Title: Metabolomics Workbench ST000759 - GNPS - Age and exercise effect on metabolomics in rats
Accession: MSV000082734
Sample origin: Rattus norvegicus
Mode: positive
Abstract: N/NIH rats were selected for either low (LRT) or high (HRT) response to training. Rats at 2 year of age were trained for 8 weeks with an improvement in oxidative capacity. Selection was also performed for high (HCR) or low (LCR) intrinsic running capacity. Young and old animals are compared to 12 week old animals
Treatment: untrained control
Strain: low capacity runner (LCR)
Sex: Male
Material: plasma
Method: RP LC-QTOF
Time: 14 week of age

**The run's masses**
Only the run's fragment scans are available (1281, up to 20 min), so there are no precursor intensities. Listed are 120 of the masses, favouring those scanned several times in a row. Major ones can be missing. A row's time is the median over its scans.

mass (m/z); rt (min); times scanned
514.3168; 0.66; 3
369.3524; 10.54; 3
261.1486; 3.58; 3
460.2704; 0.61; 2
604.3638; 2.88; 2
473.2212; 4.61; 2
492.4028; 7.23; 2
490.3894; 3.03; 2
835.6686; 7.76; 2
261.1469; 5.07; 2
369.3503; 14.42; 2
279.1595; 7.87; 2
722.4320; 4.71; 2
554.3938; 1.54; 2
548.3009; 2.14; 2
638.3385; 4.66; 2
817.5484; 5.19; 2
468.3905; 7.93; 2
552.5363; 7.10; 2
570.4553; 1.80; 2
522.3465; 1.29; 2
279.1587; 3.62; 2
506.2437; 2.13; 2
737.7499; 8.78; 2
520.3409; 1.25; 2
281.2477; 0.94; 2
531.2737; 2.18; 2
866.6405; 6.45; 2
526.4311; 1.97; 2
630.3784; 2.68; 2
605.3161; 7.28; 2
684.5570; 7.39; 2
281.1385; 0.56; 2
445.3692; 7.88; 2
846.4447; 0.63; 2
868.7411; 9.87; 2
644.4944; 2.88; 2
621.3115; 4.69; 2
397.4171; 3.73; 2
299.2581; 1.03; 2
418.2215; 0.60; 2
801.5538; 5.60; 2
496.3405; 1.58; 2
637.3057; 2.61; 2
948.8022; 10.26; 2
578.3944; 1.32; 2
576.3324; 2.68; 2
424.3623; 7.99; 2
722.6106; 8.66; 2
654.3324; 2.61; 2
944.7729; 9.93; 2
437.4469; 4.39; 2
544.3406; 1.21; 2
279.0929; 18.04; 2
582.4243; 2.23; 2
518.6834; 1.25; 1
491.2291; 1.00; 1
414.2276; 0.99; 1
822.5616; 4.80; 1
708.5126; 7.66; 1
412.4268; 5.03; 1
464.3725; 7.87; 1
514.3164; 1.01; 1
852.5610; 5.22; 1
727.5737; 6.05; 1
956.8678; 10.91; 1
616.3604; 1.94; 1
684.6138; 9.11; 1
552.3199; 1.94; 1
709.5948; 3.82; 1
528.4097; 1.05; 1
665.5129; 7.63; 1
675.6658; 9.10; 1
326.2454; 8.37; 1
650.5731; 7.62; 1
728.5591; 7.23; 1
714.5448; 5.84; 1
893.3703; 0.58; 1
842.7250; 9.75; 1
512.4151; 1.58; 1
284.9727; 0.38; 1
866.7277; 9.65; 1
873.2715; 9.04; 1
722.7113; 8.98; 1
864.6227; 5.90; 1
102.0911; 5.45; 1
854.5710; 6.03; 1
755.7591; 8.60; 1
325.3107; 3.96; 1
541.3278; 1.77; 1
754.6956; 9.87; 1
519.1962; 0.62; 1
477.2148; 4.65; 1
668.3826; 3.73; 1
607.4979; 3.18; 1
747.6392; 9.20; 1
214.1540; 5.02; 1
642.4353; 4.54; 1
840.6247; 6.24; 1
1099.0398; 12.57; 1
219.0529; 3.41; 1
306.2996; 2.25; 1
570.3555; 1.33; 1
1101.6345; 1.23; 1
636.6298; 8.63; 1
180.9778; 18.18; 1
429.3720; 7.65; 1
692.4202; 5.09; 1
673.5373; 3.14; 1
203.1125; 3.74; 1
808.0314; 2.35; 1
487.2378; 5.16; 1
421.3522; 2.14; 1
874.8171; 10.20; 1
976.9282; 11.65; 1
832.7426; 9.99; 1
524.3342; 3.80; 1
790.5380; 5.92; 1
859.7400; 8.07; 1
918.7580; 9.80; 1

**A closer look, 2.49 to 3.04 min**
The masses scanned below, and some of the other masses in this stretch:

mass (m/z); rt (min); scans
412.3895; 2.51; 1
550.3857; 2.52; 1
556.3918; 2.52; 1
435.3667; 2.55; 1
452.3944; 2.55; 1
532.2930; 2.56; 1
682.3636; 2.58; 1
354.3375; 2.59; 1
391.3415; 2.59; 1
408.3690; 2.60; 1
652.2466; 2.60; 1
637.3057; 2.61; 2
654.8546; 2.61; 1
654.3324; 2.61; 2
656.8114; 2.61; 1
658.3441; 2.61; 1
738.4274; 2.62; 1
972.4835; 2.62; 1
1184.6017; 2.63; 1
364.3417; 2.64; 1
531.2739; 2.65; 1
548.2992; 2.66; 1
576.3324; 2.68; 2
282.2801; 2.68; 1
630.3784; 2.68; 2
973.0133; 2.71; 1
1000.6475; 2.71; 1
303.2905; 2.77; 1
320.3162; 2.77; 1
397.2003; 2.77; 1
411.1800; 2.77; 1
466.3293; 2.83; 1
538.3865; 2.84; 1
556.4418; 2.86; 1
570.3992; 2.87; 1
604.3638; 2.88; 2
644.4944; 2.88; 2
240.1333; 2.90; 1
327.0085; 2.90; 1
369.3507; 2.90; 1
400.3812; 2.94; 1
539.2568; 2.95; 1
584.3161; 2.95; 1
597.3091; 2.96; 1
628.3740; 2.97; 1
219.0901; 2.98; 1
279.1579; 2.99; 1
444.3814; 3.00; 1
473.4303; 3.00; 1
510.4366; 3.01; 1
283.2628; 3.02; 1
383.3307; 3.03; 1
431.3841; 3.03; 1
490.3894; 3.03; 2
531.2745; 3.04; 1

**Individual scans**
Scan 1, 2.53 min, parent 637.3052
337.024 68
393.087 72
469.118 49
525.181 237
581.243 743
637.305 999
Tentative composition C33H51O8P2+. This ion alone may not settle the call.
Assigned peaks: 637.305 C33H51O8P2+ precursor; 581.243 C29H43O8P2+; 525.181 C25H35O8P2+; 469.118 C21H27O8P2+; 393.087 C15H23O8P2+

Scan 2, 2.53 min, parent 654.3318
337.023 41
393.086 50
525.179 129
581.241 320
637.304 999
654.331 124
[M+NH4]+ of C33H50O8P2; best candidate, uncertain: CC(C)(C)c1ccc(OP2(=O)OCC3(CO2)COP(=O)(Oc2ccc(C(C)(C)C)cc2C(C)(C)C)OC3)c(C(C)(C)C)c1.
Assigned peaks: 654.331 C33H54NO8P2+ precursor; 637.304 C33H51O8P2+; 581.241 C29H43O8P2+; 525.179 C25H35O8P2+; 393.086 C15H23O8P2+; 337.023 C11H15O8P2+
Structure candidates for C33H50O8P2 [M+NH4]+, most likely first: CC(C)(C)c1ccc(OP2(=O)OCC3(CO2)COP(=O)(Oc2ccc(C(C)(C)C)cc2C(C)(C)C)OC3)c(C(C)(C)C)c1: 0.63; something else: 0.37

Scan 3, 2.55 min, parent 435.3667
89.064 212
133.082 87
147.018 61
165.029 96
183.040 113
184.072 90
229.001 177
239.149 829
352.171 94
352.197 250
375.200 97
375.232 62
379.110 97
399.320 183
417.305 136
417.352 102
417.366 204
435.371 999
Tentative composition C24H51O6+. This scan alone may not settle the call.

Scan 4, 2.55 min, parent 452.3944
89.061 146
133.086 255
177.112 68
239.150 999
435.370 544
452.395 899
Ion C24H54NO6+, likely [M+NH4]+ of C24H50O6; structure open.
Assigned peaks: 452.395 C24H54NO6+ precursor; 435.370 C24H51O6+; 239.150 C10H23O6+
Structure candidates for C24H50O6 [M+NH4]+, most likely first: CCCCCCCCCCCCCCOCCOCCOCCOCCOCCO: 0.43; CCCCCCCCCCCCC(C)OCCOCCOCCOCCOCCO (in silico): 0.05; something else: 0.52

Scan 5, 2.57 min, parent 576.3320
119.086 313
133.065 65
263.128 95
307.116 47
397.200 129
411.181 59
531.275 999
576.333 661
Precursor loses C2H7N to 531.275. By mass alone: 119.086 C9H11+. Ranked ion formulas (unconfirmed): C28H51NO9P+ 0.26; C35H46NO6+ 0.24. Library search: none.

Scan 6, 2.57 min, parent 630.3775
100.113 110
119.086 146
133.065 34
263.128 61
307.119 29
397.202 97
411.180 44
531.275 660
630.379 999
By mass alone: 119.086 C9H11+, 100.113 C6H14N+. Ranked ion formulas (unconfirmed): C32H57NO9P+ 0.15. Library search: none.

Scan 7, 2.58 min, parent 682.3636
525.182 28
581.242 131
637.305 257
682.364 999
Precursor loses C2H7N to 637.305. Ranked ion formulas (unconfirmed): C31H56NO15+ 0.22. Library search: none.

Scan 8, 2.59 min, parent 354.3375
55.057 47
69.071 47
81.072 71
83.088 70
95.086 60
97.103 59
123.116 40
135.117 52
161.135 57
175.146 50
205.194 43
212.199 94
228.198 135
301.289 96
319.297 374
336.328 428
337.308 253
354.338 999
The ion is C22H44NO2+.
Assigned peaks: 354.338 C22H44NO2+ precursor; 337.308 C22H41O2+; 336.328 C22H42NO+; 319.297 C22H39O+; 301.289 C22H37+; 135.117 C10H15+; 123.116 C9H15+; 95.086 C7H11+; 69.071 C5H9+

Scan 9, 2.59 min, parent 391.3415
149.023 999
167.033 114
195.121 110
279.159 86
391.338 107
The ion is C22H47O5+. This ion alone may not settle the call.

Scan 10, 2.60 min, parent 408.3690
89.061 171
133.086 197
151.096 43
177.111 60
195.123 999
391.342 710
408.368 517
[M+NH4]+ of C22H46O5; a weak lead is 2-[2-[2-(2-tetradecoxyethoxy)ethoxy]ethoxy]ethanol, CCCCCCCCCCCCCCOCCOCCOCCOCCO or something close to it.
Assigned peaks: 408.368 C22H50NO5+ precursor; 391.342 C22H47O5+; 195.123 C8H19O5+; 151.096 C6H15O4+

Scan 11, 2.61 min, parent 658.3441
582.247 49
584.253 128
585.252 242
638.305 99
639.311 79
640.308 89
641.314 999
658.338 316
Precursor loses NH3 to 641.314. No confident formula. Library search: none.

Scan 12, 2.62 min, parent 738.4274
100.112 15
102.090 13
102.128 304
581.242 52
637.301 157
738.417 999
By mass alone: 102.128 C6H16N+, 100.112 C6H14N+. No confident formula. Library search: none.

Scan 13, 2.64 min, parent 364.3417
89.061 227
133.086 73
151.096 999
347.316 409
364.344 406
Likely 2-[2-(2-tetradecoxyethoxy)ethoxy]ethanol, CCCCCCCCCCCCCCOCCOCCOCCO or a close isomer (C20H42O4, [M+NH4]+).
Assigned peaks: 364.344 C20H46NO4+ precursor; 347.316 C20H43O4+; 151.096 C6H15O4+

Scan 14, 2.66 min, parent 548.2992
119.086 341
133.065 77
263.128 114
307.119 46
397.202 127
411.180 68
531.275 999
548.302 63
Ion C33H42NO6+, likely [M+NH4]+ of C33H38O6; structure open.
Assigned peaks: 548.302 C33H42NO6+ precursor; 531.275 C33H39O6+; 411.180 C24H27O6+; 397.202 C24H29O5+; 307.119 C16H19O6+; 263.128 C15H19O4+; 133.065 C9H9O+; 119.086 C9H11+

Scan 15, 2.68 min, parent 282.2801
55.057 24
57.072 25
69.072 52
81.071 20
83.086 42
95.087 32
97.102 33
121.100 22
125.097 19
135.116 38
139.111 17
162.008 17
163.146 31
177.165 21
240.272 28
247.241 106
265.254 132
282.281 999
The ion is C18H36NO+. Likely class: Fatty Acyls.
Assigned peaks: 282.281 C18H36NO+ precursor; 265.254 C18H33O+; 247.241 C18H31+; 139.111 C9H15O+; 125.097 C8H13O+; 121.100 C9H13+; 97.102 C7H13+; 95.087 C7H11+; 83.086 C6H11+; 81.071 C6H9+

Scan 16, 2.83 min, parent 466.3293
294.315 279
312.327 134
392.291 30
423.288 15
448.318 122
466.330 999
Ion C23H49NO6P+, likely [M+H]+ of C23H48NO6P; structure open.
Assigned peaks: 466.330 C23H49NO6P+ precursor; 448.318 C23H47NO5P+; 423.288 C21H44O6P+; 392.291 C20H43NO4P+; 312.327 C20H42NO+; 294.315 C20H40N+

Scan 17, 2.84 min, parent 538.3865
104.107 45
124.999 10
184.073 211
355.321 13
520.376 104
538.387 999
Fragments are those of a lysophosphatidylcholine. Mass fits LPC 19:0, C27H56NO7P, as [M+H]+.
Assigned peaks: 538.387 C27H57NO7P+ precursor; 520.376 C27H55NO6P+; 355.321 C22H43O3+; 184.073 C5H15NO4P+; 124.999 C2H6O4P+; 104.107 C5H14NO+

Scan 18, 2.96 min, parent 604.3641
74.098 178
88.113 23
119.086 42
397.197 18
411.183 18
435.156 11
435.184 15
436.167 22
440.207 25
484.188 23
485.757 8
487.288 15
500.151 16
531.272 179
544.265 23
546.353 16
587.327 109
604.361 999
By mass alone: 119.086 C9H11+, 88.113 C5H14N+, 74.098 C4H12N+. Ranked ion formulas (unconfirmed): C37H50NO6+ 0.21. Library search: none.

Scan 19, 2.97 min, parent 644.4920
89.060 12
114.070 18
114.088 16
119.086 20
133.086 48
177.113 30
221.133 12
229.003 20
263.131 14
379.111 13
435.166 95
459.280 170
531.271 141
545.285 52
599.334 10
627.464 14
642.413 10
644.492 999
By mass alone: 119.086 C9H11+, 89.060 C4H9O2+. No confident formula. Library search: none.

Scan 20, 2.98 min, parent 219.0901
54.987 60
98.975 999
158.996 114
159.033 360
Likely metal adduct ion.

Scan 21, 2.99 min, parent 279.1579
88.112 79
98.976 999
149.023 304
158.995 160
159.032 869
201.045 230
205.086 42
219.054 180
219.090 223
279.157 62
Probably not a sample metabolite as such: calcium adduct ion, CaC10H27N2O4+.

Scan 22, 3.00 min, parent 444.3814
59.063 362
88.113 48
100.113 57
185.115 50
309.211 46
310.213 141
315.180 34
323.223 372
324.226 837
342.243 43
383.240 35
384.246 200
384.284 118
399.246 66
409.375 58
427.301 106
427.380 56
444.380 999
By mass alone: 100.113 C6H14N+, 88.113 C5H14N+. No confident formula. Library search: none.

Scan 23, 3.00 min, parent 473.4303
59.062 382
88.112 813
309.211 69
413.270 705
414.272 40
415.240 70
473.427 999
By mass alone: 88.112 C5H14N+, 59.062 C2H7N2+. No confident formula. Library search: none.

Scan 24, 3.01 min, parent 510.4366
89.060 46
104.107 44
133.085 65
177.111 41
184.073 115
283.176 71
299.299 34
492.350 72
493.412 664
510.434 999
[M+NH4]+ of C27H56O7; a weak lead is CCCCCCCCCCCCCCCOCCOCCOCCOCCOCCOCCO or something close to it.
Assigned peaks: 510.434 C27H60NO7+ precursor; 493.412 C27H57O7+; 283.176 C12H27O7+

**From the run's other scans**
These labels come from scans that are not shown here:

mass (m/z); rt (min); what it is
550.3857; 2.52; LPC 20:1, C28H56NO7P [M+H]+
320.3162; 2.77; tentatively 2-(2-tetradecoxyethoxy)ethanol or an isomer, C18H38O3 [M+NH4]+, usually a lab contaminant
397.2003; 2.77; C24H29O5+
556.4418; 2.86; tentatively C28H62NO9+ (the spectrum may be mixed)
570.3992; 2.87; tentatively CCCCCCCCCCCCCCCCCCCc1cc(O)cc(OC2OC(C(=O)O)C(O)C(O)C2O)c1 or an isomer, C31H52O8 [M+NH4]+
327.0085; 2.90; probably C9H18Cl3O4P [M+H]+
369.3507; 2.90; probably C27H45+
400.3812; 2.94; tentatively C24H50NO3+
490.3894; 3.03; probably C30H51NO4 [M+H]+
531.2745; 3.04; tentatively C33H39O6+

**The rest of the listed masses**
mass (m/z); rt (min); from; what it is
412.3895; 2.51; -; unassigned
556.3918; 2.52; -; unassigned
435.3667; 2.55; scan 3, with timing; probably [M+H]+ of the molecule that gives 452.3944 (C24H50O6), in a PEG-type series, so probably a contaminant
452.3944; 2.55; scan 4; probably C24H50O6 [M+NH4]+, in a PEG-type series, so probably a contaminant
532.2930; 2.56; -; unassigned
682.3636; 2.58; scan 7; unassigned
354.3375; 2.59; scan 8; C22H44NO2+
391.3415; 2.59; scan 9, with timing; probably [M+H]+ of the molecule that gives 408.3690 (C22H46O5), usually a lab contaminant
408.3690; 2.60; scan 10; tentatively 2-[2-[2-(2-tetradecoxyethoxy)ethoxy]ethoxy]ethanol or an isomer, C22H46O5 [M+NH4]+, usually a lab contaminant
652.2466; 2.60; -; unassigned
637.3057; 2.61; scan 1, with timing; probably [M+H]+ of the molecule that gives 654.3324 (C33H50O8P2), usually a lab contaminant
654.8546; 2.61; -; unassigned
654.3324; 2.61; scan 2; tentatively CC(C)(C)c1ccc(OP2(=O)OCC3(CO2)COP(=O)(Oc2ccc(C(C)(C)C)cc2C(C)(C)C)OC3)c(C(C)(C)C)c1, C33H50O8P2 [M+NH4]+, usually a lab contaminant
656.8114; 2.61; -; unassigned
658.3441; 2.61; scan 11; unassigned
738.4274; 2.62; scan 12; unassigned
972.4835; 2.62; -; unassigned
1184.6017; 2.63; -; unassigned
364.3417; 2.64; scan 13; likely 2-[2-(2-tetradecoxyethoxy)ethoxy]ethanol or an isomer, C20H42O4 [M+NH4]+, usually a lab contaminant
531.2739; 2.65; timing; probably [M+H]+ of the molecule that gives 548.2992 (C33H38O6)
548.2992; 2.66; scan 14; probably C33H38O6 [M+NH4]+
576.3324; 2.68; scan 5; unassigned
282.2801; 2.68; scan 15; C18H36NO+
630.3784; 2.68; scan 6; unassigned
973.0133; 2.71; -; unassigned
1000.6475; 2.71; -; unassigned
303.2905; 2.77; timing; probably [M+H]+ of the molecule that gives 320.3162 (tentatively 2-(2-tetradecoxyethoxy)ethanol or an isomer), usually a lab contaminant
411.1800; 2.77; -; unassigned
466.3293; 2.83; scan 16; probably C23H48NO6P [M+H]+
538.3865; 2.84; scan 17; LPC 19:0, C27H56NO7P [M+H]+
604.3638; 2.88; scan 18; unassigned
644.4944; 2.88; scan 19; unassigned
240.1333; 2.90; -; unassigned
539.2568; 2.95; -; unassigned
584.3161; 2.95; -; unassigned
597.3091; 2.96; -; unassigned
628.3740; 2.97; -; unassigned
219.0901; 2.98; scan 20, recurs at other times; probably a metal adduct ion (perhaps background, or a peak's tail)
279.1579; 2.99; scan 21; probably a calcium adduct ion
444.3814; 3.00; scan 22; unassigned
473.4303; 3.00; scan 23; unassigned
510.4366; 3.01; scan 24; tentatively CCCCCCCCCCCCCCCOCCOCCOCCOCCOCCOCCO or an isomer, C27H56O7 [M+NH4]+, usually a lab contaminant
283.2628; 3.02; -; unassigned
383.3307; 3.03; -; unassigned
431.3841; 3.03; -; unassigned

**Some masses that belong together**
- At 2.55 min, 2 masses probably come from one molecule, C24H50O6, in a PEG-type series, so probably a contaminant: 452.3944 [M+NH4]+ and 435.3667 [M+H]+.
- At 2.60 min, 2 masses probably come from one molecule, tentatively 2-[2-[2-(2-tetradecoxyethoxy)ethoxy]ethoxy]ethanol or an isomer (C22H46O5), usually a lab contaminant: 408.3690 [M+NH4]+ and 391.3415 [M+H]+.
- At 2.61 min, 2 masses probably come from one molecule, tentatively CC(C)(C)c1ccc(OP2(=O)OCC3(CO2)COP(=O)(Oc2ccc(C(C)(C)C)cc2C(C)(C)C)OC3)c(C(C)(C)C)c1 (C33H50O8P2), usually a lab contaminant: 654.3324 [M+NH4]+ and 637.3057 [M+H]+.
- At 2.66 min, 2 masses probably come from one molecule, C33H38O6: 548.2992 [M+NH4]+ and 531.2739 [M+H]+.
- At 2.77 min, 2 masses probably come from one molecule, tentatively 2-(2-tetradecoxyethoxy)ethanol or an isomer (C18H38O3), usually a lab contaminant: 320.3162 [M+NH4]+ and 303.2905 [M+H]+.